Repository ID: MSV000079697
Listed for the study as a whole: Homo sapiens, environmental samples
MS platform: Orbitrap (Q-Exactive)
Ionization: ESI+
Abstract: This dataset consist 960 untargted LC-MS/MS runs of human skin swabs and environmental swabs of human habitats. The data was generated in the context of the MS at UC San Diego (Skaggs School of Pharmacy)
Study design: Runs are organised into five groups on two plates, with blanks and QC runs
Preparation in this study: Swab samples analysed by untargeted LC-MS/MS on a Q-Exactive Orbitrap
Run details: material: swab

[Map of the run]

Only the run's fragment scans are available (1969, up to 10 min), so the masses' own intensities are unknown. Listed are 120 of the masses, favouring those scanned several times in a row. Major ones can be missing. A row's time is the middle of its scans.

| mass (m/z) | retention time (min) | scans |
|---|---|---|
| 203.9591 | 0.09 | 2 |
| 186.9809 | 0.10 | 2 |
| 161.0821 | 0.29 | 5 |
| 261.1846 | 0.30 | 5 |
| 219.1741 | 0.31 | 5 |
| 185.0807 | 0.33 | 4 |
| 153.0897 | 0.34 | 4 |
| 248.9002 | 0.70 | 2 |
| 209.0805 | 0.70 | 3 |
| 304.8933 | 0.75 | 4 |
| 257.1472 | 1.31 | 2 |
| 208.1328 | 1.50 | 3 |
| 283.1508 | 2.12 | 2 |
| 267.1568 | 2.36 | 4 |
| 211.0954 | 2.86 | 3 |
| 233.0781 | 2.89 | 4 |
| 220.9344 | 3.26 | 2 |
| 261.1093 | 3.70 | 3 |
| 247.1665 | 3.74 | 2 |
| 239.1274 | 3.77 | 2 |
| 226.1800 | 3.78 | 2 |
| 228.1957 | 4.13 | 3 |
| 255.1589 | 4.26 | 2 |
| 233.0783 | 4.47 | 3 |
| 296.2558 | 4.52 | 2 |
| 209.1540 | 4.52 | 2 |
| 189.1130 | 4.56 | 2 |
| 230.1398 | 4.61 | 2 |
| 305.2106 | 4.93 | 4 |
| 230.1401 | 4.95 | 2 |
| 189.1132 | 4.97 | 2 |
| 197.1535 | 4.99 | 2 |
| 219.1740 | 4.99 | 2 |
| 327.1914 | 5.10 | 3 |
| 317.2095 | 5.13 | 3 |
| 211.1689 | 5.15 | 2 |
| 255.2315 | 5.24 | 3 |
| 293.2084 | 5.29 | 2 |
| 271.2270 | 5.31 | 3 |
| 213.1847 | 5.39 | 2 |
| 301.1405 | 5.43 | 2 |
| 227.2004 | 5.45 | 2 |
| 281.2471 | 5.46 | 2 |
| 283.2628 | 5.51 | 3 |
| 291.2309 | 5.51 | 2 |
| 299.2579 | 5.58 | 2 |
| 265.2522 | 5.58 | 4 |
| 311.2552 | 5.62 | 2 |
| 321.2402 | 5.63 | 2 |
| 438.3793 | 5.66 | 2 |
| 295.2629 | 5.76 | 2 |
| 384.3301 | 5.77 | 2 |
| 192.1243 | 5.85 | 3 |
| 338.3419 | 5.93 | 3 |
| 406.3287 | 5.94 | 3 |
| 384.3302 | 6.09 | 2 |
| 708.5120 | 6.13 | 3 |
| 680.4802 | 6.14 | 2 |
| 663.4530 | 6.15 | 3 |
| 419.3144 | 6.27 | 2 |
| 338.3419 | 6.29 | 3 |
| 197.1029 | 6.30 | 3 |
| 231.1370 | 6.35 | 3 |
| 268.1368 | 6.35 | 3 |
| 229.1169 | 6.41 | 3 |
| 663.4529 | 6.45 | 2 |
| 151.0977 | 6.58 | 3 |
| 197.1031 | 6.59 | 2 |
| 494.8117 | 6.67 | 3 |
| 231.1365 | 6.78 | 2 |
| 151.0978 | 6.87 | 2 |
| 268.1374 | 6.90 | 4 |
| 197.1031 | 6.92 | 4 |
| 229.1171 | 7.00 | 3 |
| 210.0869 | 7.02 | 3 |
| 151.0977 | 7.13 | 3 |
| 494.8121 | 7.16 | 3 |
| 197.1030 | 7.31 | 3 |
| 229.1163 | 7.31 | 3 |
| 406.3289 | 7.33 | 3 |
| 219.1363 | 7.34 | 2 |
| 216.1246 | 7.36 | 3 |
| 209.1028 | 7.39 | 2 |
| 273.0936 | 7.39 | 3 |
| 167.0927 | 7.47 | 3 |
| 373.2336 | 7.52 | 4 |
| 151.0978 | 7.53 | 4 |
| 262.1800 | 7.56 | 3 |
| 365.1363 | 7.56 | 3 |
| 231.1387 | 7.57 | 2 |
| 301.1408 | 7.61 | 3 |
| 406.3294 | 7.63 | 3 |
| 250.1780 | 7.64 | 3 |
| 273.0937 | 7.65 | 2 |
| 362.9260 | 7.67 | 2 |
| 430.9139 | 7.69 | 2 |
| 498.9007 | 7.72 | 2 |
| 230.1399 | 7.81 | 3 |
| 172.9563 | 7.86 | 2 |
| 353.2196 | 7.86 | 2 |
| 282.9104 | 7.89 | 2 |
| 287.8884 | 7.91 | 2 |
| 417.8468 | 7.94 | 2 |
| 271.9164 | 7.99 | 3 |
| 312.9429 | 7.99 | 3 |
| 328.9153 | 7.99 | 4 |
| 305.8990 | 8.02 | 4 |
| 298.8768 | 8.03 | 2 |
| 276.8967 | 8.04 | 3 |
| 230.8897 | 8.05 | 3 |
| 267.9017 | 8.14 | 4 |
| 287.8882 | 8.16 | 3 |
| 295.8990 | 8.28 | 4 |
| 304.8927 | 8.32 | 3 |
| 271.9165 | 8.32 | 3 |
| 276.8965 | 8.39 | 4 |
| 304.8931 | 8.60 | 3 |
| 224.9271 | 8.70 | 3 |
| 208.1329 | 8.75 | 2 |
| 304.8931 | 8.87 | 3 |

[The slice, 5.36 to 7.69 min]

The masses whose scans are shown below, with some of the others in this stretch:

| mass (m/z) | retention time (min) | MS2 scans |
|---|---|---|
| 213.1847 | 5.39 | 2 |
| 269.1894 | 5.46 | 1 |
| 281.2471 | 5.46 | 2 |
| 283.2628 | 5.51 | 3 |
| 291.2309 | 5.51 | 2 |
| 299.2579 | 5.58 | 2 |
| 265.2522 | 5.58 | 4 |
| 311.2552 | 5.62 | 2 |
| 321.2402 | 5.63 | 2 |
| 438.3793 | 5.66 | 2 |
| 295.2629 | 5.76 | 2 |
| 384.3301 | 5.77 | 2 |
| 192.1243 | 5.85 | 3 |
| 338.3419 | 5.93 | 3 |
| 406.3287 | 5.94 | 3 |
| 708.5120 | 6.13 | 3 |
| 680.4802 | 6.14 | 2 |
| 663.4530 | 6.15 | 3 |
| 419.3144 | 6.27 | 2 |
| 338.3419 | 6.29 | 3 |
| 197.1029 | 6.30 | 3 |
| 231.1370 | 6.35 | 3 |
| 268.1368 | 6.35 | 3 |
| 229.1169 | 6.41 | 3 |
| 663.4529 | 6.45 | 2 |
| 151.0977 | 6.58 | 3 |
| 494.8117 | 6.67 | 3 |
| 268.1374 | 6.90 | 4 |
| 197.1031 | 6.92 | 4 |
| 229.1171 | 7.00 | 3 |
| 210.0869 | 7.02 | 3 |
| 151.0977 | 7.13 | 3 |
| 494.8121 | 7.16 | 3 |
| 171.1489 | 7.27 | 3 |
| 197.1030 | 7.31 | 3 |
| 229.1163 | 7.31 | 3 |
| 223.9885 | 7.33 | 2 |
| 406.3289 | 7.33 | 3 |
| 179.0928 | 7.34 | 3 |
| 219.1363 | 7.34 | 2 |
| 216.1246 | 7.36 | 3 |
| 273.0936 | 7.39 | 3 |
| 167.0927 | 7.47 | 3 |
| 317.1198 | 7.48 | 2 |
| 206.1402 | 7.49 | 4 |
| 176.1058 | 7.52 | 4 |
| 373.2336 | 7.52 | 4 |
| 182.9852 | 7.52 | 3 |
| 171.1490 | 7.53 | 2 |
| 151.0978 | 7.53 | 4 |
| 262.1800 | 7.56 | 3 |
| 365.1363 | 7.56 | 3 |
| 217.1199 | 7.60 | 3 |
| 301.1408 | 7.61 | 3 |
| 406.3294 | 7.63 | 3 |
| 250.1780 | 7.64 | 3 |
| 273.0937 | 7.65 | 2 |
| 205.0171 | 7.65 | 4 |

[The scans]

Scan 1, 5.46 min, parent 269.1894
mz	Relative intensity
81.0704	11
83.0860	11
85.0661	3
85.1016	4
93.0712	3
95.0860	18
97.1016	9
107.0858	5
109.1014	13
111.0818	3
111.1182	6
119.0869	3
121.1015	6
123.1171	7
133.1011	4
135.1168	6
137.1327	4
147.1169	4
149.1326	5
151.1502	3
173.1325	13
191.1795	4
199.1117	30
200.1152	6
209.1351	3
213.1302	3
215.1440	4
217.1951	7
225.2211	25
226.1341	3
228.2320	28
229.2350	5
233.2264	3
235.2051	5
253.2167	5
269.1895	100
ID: Tentative composition C19H25O+. This scan alone may not settle the call.
Peaks:
- m/z 81.0704 C6H9+ (loss of C13H16O)
- m/z 83.0860 C6H11+ (loss of C13H14O)
- m/z 85.1016 C6H13+ (loss of C13H12O)
- m/z 95.0860 C7H11+ (loss of C12H14O)
- m/z 97.1016 C7H13+ (loss of C12H12O)
- m/z 107.0858 C8H11+ (loss of C11H14O)
- m/z 109.1014 C8H13+ (loss of C11H12O)
- m/z 121.1015 C9H13+ (loss of C10H12O)
- m/z 123.1171 C9H15+ (loss of C10H10O)
- m/z 133.1011 C10H13+ (loss of C9H12O)
- m/z 135.1168 C10H15+ (loss of C9H10O)
- m/z 137.1327 C10H17+ (loss of C9H8O)
- m/z 147.1169 C11H15+ (loss of C8H10O)
- m/z 149.1326 C11H17+ (loss of C8H8O)
- m/z 173.1325 C13H17+ (loss of C6H8O)
- m/z 199.1117 C14H15O+ (loss of C5H10)
- m/z 215.1440 C15H19O+ (loss of C4H6)
- m/z 269.1895 C19H25O+ (precursor)

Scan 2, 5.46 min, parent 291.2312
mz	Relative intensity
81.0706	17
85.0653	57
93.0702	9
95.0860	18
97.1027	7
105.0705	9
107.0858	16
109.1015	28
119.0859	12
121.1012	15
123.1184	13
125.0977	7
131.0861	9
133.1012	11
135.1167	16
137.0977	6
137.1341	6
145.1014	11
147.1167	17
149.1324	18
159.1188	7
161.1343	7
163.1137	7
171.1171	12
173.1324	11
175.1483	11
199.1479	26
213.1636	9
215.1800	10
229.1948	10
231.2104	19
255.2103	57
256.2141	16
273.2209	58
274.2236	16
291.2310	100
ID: Ion C19H31O2+, likely [M+H]+ of C19H30O2; structure open.
Possible structures for C19H30O2 [M+H]+ (probability):
- androst-5-en-3beta,17beta-diol, CC12CCC(O)CC1=CCC1C2CCC2(C)C(O)CCC12: 0.22
- CC12CC(=O)CC1CCC1C2CCC2(C)C1CCC2(C)O: 0.09
- CC(=O)C1(C)CCC2C(CC=C3CC(O)CCC32C)C1C: 0.09
- CC12CCCC1C1CCC3CC(O)CCC3(C)C1CC2=O: 0.09
- CC(=O)C1CCC2=C(CCC3C2(C)CCC(O)C3(C)C)C1: 0.07
- none of these: 0.44
Peaks:
- m/z 81.0706 C6H9+
- m/z 85.0653 C5H9O+
- m/z 93.0702 C7H9+ (loss of C12H22O2)
- m/z 95.0860 C7H11+ (loss of C12H20O2)
- m/z 105.0705 C8H9+ (loss of C11H22O2)
- m/z 107.0858 C8H11+ (loss of C11H20O2)
- m/z 109.1015 C8H13+ (loss of C11H18O2)
- m/z 119.0859 C9H11+ (loss of C10H20O2)
- m/z 121.1012 C9H13+ (loss of C10H18O2)
- m/z 131.0861 C10H11+ (loss of C9H20O2)
- m/z 133.1012 C10H13+ (loss of C9H18O2)
- m/z 135.1167 C10H15+ (loss of C9H16O2)
- m/z 145.1014 C11H13+ (loss of C8H18O2)
- m/z 147.1167 C11H15+ (loss of C8H16O2)
- m/z 149.1324 C11H17+ (loss of C8H14O2)
- m/z 173.1324 C13H17+ (loss of C6H14O2)
- m/z 175.1483 C13H19+ (loss of C6H12O2)
- m/z 213.1636 C16H21+
- m/z 215.1800 C16H23+ (loss of C3H8O2)
- m/z 229.1948 C17H25+ (loss of C2H6O2)
- m/z 291.2310 C19H31O2+ (precursor)

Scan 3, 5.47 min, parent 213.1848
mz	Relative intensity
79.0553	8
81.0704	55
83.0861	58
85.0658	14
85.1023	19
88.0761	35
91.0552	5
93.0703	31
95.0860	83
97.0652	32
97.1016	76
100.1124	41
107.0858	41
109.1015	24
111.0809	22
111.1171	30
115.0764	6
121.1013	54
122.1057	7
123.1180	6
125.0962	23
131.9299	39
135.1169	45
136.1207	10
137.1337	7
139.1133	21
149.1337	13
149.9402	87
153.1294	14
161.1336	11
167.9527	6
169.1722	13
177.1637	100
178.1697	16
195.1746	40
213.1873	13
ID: Tentatively delta-Tridecalactone, CCCCCCCCC1CCCC(=O)O1 or a related isomer (C13H24O2, [M+H]+). Class: Lactones.
Peaks:
- m/z 79.0553 C6H7+
- m/z 81.0704 C6H9+ (loss of C7H16O2)
- m/z 83.0861 C6H11+ (loss of C7H14O2)
- m/z 85.0658 C5H9O+ (loss of C8H16O)
- m/z 85.1023 C6H13+ (loss of C7H12O2)
- m/z 91.0552 C7H7+
- m/z 93.0703 C7H9+
- m/z 95.0860 C7H11+ (loss of C6H14O2)
- m/z 97.0652 C6H9O+ (loss of C7H16O)
- m/z 97.1016 C7H13+ (loss of C6H12O2)
- m/z 107.0858 C8H11+
- m/z 109.1015 C8H13+ (loss of C5H12O2)
- m/z 111.0809 C7H11O+ (loss of C6H14O)
- m/z 111.1171 C8H15+ (loss of C5H10O2)
- m/z 115.0764 C6H11O2+ (loss of C7H14)
- m/z 123.1180 C9H15+ (loss of C4H10O2)
- m/z 125.0962 C8H13O+ (loss of C5H12O)
- m/z 135.1169 C10H15+
- m/z 137.1337 C10H17+ (loss of C3H8O2)
- m/z 149.1337 C11H17+
- m/z 161.1336 C12H17+
- m/z 177.1637 C13H21+ (loss of 2 H2O)
- m/z 195.1746 C13H23O+ (loss of H2O)
- m/z 213.1873 C13H25O2+ (precursor)

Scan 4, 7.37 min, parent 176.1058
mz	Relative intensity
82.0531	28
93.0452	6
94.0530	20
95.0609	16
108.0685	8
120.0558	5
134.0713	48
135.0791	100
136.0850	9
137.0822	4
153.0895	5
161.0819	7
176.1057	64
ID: By mass alone: 134.0713 C7H8N3+, 120.0558 C6H6N3+. No formula scored well. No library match.

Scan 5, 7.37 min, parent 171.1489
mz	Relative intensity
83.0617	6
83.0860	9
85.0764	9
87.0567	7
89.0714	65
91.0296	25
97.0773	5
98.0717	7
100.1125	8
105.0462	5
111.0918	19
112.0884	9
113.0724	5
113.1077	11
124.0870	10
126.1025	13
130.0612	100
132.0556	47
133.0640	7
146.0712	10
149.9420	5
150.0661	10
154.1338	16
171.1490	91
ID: Tentative composition C9H19N2O+. This scan alone may not settle the call.

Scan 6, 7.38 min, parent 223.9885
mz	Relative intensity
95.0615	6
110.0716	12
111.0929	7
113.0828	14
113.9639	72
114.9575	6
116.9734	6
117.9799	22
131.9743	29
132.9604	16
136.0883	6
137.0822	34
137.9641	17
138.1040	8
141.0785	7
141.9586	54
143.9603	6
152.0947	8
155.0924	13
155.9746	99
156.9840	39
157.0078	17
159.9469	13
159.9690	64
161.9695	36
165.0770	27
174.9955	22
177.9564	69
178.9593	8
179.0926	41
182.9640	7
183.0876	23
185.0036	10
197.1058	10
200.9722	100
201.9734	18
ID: Likely inorganic or metal-containing ion.

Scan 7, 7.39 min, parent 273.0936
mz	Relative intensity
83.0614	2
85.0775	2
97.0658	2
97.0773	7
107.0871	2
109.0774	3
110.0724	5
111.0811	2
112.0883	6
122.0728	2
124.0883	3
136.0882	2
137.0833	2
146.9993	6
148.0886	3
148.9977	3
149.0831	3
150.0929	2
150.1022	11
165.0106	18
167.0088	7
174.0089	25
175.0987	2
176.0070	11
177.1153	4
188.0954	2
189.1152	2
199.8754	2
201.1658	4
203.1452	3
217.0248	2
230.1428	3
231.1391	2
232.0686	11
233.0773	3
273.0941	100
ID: By mass alone: 111.0811 C7H11O+. No formula scored well. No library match.

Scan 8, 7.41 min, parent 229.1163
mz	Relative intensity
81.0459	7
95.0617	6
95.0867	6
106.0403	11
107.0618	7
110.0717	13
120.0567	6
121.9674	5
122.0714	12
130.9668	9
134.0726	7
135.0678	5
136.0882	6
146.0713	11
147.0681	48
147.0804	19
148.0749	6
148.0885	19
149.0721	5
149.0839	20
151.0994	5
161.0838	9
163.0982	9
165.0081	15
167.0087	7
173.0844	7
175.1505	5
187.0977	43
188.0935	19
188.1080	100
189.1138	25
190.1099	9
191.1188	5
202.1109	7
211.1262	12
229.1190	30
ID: By mass alone: 163.0982 C8H11N4+, 146.0713 C8H8N3+, 122.0714 C6H8N3+, 110.0717 C5H8N3+, 106.0403 C5H4N3+. No formula scored well. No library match.

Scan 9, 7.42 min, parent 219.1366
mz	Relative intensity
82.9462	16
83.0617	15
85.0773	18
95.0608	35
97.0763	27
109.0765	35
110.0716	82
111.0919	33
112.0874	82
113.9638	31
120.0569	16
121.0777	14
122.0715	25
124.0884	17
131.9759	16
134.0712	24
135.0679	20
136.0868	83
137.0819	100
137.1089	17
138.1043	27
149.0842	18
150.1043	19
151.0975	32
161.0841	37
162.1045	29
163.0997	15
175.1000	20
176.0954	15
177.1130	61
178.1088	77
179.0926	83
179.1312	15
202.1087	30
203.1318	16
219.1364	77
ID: Possibly a dimer of the ion at 110.0716. By mass alone: 136.0868 C7H10N3+, 122.0715 C6H8N3+, 112.0874 C5H10N3+, 111.0919 C6H11N2+, 110.0716 C5H8N3+, 97.0763 C5H9N2+. No formula scored well. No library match.

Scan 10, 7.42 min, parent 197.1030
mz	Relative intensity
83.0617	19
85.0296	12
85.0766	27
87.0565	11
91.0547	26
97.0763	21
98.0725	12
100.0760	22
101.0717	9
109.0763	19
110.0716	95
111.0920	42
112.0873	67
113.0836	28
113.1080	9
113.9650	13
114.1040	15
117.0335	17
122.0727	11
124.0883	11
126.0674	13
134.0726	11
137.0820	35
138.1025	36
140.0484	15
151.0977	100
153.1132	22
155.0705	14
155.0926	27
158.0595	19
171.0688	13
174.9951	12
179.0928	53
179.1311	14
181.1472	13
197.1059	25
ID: Ion C8H13N4O2+, likely [M+H]+ of C8H12N4O2; structure open.
Possible structures for C8H12N4O2 [M+H]+ (probability):
- 2-acetamido-3-(1H-imidazol-5-yl)propanamide, CC(=O)NC(Cc1cnc[nH]1)C(N)=O: 0.09
- N-acetyl-2-amino-3-(1H-imidazol-5-yl)propanamide, CC(=O)NC(=O)C(N)Cc1cnc[nH]1: 0.06
- CC(=N)NC(Cc1cnc[nH]1)C(=O)O (in silico): 0.03
- none of these: 0.82
Peaks:
- m/z 85.0296 C4H5O2+ (loss of C4H8N4)
- m/z 85.0766 C4H9N2+ (loss of C4H4N2O2)
- m/z 87.0565 C3H7N2O+ (loss of C5H6N2O)
- m/z 97.0763 C5H9N2+ (loss of C3H4N2O2)
- m/z 98.0725 C4H8N3+ (loss of C4H5NO2)
- m/z 100.0760 C5H10NO+ (loss of C3H3N3O)
- m/z 101.0717 C4H9N2O+ (loss of C4H4N2O)
- m/z 109.0763 C6H9N2+ (loss of C2H4N2O2)
- m/z 110.0716 C5H8N3+ (loss of C3H5NO2)
- m/z 111.0920 C6H11N2+ (loss of C2H2N2O2)
- m/z 112.0873 C5H10N3+ (loss of C3H3NO2)
- m/z 113.1080 C6H13N2+ (loss of C2N2O2)
- m/z 126.0674 C5H8N3O+ (loss of C3H5NO)
- m/z 134.0726 C7H8N3+ (loss of CH5NO2)
- m/z 137.0820 C6H9N4+ (loss of C2H4O2)
- m/z 138.1025 C7H12N3+ (loss of CHNO2)
- m/z 151.0977 C7H11N4+ (loss of CH2O2)
- m/z 153.1132 C7H13N4+ (loss of CO2)
- m/z 155.0926 C6H11N4O+ (loss of C2H2O)
- m/z 179.0928 C8H11N4O+ (loss of H2O)
- m/z 197.1059 C8H13N4O2+ (precursor)

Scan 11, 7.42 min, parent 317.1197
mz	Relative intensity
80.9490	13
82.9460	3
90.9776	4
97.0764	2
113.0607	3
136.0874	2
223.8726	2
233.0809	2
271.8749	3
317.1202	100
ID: By mass alone: 136.0874 C7H10N3+, 97.0764 C5H9N2+. No formula scored well. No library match.

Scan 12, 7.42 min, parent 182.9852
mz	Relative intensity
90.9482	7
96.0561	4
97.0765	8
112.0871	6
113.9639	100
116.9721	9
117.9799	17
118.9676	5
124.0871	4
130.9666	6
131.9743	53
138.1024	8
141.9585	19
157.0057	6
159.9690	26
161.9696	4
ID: Likely inorganic or metal-containing ion.

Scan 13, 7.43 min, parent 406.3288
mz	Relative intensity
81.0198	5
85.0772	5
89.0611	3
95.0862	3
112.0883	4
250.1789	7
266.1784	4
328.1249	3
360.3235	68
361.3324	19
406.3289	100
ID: Ion formula C23H45NNaO3+; adduct and structure open. This scan alone may not settle the call.

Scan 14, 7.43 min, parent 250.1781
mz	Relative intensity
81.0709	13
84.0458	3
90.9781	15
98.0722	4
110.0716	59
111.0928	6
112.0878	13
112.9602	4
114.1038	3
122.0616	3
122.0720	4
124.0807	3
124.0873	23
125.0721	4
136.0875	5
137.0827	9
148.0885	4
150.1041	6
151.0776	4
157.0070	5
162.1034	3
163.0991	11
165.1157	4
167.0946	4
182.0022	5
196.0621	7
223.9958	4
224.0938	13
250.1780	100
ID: By mass alone: 137.0827 C6H9N4+. No formula scored well. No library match.

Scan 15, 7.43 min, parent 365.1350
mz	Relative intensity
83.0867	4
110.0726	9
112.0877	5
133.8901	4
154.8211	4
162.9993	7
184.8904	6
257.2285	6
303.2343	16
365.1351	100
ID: Tentative composition C20H22NaO5+. This scan alone may not settle the call.

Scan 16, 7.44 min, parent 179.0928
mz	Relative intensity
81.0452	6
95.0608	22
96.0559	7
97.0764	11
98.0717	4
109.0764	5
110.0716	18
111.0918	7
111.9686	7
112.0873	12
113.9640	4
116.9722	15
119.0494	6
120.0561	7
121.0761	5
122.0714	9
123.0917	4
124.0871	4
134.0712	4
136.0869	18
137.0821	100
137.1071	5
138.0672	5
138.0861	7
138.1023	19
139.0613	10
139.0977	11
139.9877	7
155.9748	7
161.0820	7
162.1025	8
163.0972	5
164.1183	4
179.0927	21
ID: Ion C8H11N4O+, likely [M+H]+ of C8H10N4O; structure open.
Peaks:
- m/z 81.0452 C4H5N2+ (loss of C4H6N2O)
- m/z 95.0608 C5H7N2+ (loss of C3H4N2O)
- m/z 96.0559 C4H6N3+ (loss of C4H5NO)
- m/z 97.0764 C5H9N2+ (loss of C3H2N2O)
- m/z 98.0717 C4H8N3+ (loss of C4H3NO)
- m/z 109.0764 C6H9N2+ (loss of C2H2N2O)
- m/z 110.0716 C5H8N3+ (loss of C3H3NO)
- m/z 111.0918 C6H11N2+ (loss of C2N2O)
- m/z 112.0873 C5H10N3+ (loss of C3HNO)
- m/z 120.0561 C6H6N3+ (loss of C2H5NO)
- m/z 121.0761 C7H9N2+ (loss of CH2N2O)
- m/z 122.0714 C6H8N3+ (loss of C2H3NO)
- m/z 123.0917 C7H11N2+ (loss of CN2O)
- m/z 124.0871 C6H10N3+ (loss of C2HNO)
- m/z 134.0712 C7H8N3+ (loss of CH3NO)
- m/z 136.0869 C7H10N3+ (loss of HNCO)
- m/z 137.0821 C6H9N4+ (loss of C2H2O)
- m/z 138.0672 C6H8N3O+ (loss of C2H3N)
- m/z 139.0613 C5H7N4O+ (loss of C3H4)
- m/z 161.0820 C8H9N4+ (loss of H2O)
- m/z 179.0927 C8H11N4O+ (precursor)

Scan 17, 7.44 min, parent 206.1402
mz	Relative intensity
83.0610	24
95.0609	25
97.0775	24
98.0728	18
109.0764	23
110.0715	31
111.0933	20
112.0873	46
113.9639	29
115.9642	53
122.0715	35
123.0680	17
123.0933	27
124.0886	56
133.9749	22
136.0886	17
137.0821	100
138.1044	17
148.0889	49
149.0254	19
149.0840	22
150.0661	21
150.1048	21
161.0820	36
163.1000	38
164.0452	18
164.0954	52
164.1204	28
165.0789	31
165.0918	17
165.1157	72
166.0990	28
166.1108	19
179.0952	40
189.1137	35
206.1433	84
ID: Neutral losses: NH3 to 189.1137, C2H7N to 161.0820. By mass alone: 137.0821 C6H9N4+, 122.0715 C6H8N3+, 112.0873 C5H10N3+, 110.0715 C5H8N3+, 109.0764 C6H9N2+, 95.0609 C5H7N2+, 83.0610 C4H7N2+. No formula scored well. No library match.

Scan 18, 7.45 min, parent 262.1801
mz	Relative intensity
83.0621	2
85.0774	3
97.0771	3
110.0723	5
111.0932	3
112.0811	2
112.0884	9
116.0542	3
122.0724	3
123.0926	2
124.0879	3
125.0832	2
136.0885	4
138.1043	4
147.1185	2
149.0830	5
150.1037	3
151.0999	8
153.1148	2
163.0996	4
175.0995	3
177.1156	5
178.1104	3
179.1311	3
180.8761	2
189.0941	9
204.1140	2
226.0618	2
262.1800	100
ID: Tentative composition C16H24NO2+.
Peaks:
- m/z 122.0724 C8H10O+•
- m/z 136.0885 C9H12O+•
- m/z 149.0830 C9H11NO+•
- m/z 150.1037 C10H14O+•
- m/z 151.0999 C9H13NO+•
- m/z 163.0996 C10H13NO+•
- m/z 175.0995 C11H13NO+•
- m/z 177.1156 C11H15NO+•
- m/z 179.1311 C11H17NO+•
- m/z 262.1800 C16H24NO2+ (precursor)

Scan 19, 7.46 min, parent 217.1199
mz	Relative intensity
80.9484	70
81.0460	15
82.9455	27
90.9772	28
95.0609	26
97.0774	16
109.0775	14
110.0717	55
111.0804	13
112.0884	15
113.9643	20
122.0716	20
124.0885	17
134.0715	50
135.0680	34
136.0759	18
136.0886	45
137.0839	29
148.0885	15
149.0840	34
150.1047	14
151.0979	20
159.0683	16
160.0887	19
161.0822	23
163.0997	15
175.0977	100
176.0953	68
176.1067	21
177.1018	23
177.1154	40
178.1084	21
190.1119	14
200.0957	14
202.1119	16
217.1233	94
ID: By mass alone: 161.0822 C8H9N4+, 134.0715 C7H8N3+, 122.0716 C6H8N3+, 111.0804 C7H11O+, 110.0717 C5H8N3+, 95.0609 C5H7N2+. No formula scored well. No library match.

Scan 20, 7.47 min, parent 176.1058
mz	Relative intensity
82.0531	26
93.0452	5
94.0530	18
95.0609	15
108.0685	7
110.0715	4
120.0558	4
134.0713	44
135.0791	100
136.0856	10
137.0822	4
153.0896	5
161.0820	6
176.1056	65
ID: By mass alone: 134.0713 C7H8N3+. No formula scored well. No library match.

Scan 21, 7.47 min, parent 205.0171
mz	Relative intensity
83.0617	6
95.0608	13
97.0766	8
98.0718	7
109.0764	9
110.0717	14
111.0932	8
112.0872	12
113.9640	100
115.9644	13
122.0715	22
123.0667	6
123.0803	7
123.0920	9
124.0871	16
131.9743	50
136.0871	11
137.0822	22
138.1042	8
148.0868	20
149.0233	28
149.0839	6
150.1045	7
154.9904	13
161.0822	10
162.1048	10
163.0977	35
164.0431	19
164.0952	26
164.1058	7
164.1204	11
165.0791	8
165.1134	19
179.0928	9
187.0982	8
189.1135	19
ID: Reads as iron adduct ion (FeC7H9N4+). This scan alone may not settle the call.

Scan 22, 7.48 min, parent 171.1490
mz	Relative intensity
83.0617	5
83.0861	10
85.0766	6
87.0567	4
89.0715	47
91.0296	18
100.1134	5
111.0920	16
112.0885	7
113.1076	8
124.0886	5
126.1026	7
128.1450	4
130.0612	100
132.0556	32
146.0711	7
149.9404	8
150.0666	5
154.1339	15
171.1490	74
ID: Tentative composition C9H19N2O+. This scan alone may not settle the call.

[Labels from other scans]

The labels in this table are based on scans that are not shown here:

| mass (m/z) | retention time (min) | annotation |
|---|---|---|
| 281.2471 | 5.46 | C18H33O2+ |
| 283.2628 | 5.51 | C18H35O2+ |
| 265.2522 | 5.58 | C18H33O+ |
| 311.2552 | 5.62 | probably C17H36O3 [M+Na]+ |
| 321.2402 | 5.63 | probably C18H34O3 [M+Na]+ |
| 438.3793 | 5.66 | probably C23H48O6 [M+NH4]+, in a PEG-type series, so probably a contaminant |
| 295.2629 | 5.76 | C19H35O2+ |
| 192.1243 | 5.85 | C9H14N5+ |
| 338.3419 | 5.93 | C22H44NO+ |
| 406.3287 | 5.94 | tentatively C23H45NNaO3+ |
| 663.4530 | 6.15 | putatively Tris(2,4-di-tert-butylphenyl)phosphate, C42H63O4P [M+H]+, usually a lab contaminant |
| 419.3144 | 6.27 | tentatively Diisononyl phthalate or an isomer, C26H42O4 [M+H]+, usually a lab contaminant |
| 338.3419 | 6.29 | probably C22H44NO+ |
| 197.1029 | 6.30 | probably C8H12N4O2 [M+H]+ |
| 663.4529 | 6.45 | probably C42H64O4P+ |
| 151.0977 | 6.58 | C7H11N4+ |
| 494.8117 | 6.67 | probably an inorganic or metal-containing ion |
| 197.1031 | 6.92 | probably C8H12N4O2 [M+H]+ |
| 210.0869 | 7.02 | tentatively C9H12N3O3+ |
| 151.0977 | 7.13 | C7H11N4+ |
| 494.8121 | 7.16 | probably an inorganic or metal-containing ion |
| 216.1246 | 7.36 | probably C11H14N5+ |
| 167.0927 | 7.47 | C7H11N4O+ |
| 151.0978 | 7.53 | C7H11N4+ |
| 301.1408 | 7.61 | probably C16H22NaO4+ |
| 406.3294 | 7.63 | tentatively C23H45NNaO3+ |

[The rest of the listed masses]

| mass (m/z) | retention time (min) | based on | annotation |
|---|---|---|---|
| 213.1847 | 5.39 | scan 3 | tentatively delta-Tridecalactone or an isomer, C13H24O2 [M+H]+ |
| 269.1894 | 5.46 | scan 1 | tentatively C19H25O+ |
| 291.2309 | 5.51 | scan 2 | probably C19H30O2 [M+H]+ |
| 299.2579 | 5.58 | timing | probably [M+H]+ of the molecule that gives 321.2402 (C18H34O3) |
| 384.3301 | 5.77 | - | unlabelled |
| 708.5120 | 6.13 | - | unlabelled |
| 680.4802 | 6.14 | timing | probably [M+NH4]+ of the molecule that gives 663.4530 (putatively Tris(2,4-di-tert-butylphenyl)phosphate), usually a lab contaminant |
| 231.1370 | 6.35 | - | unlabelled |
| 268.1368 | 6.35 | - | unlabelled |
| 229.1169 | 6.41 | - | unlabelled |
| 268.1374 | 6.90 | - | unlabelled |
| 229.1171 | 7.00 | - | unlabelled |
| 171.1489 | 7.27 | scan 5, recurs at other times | tentatively C9H19N2O+ (perhaps background, or a peak's tail) |
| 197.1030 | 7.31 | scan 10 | probably C8H12N4O2 [M+H]+ |
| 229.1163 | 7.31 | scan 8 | unlabelled |
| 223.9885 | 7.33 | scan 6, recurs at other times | probably an inorganic or metal-containing ion (perhaps background, or a peak's tail) |
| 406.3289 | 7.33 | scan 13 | probably C23H45NNaO3+ |
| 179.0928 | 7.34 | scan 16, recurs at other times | probably C8H10N4O [M+H]+ (perhaps background, or a peak's tail) |
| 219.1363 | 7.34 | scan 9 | unlabelled |
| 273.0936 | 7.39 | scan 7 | unlabelled |
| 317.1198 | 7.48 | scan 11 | unlabelled |
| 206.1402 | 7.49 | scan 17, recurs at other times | unlabelled (perhaps background, or a peak's tail) |
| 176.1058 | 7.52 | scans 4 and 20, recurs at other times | unlabelled (perhaps background, or a peak's tail) |
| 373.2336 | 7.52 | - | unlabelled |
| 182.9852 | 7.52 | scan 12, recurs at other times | probably an inorganic or metal-containing ion (perhaps background, or a peak's tail) |
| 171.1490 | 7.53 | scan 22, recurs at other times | tentatively C9H19N2O+ (perhaps background, or a peak's tail) |
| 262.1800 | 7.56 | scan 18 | tentatively C16H24NO2+ |
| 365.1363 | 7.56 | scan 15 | tentatively C20H22NaO5+ |
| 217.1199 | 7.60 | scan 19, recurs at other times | unlabelled (perhaps background, or a peak's tail) |
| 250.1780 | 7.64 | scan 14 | unlabelled |
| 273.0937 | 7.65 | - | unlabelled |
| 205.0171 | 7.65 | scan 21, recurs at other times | probably an iron adduct ion (perhaps background, or a peak's tail) |

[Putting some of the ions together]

- At 5.63 min, 2 masses probably come from one molecule, C18H34O3: 321.2402 [M+Na]+ and 299.2579 [M+H]+.
- At 6.15 min, 2 masses probably come from one molecule, putatively Tris(2,4-di-tert-butylphenyl)phosphate (C42H63O4P), usually a lab contaminant: 663.4530 [M+H]+ and 680.4802 [M+NH4]+.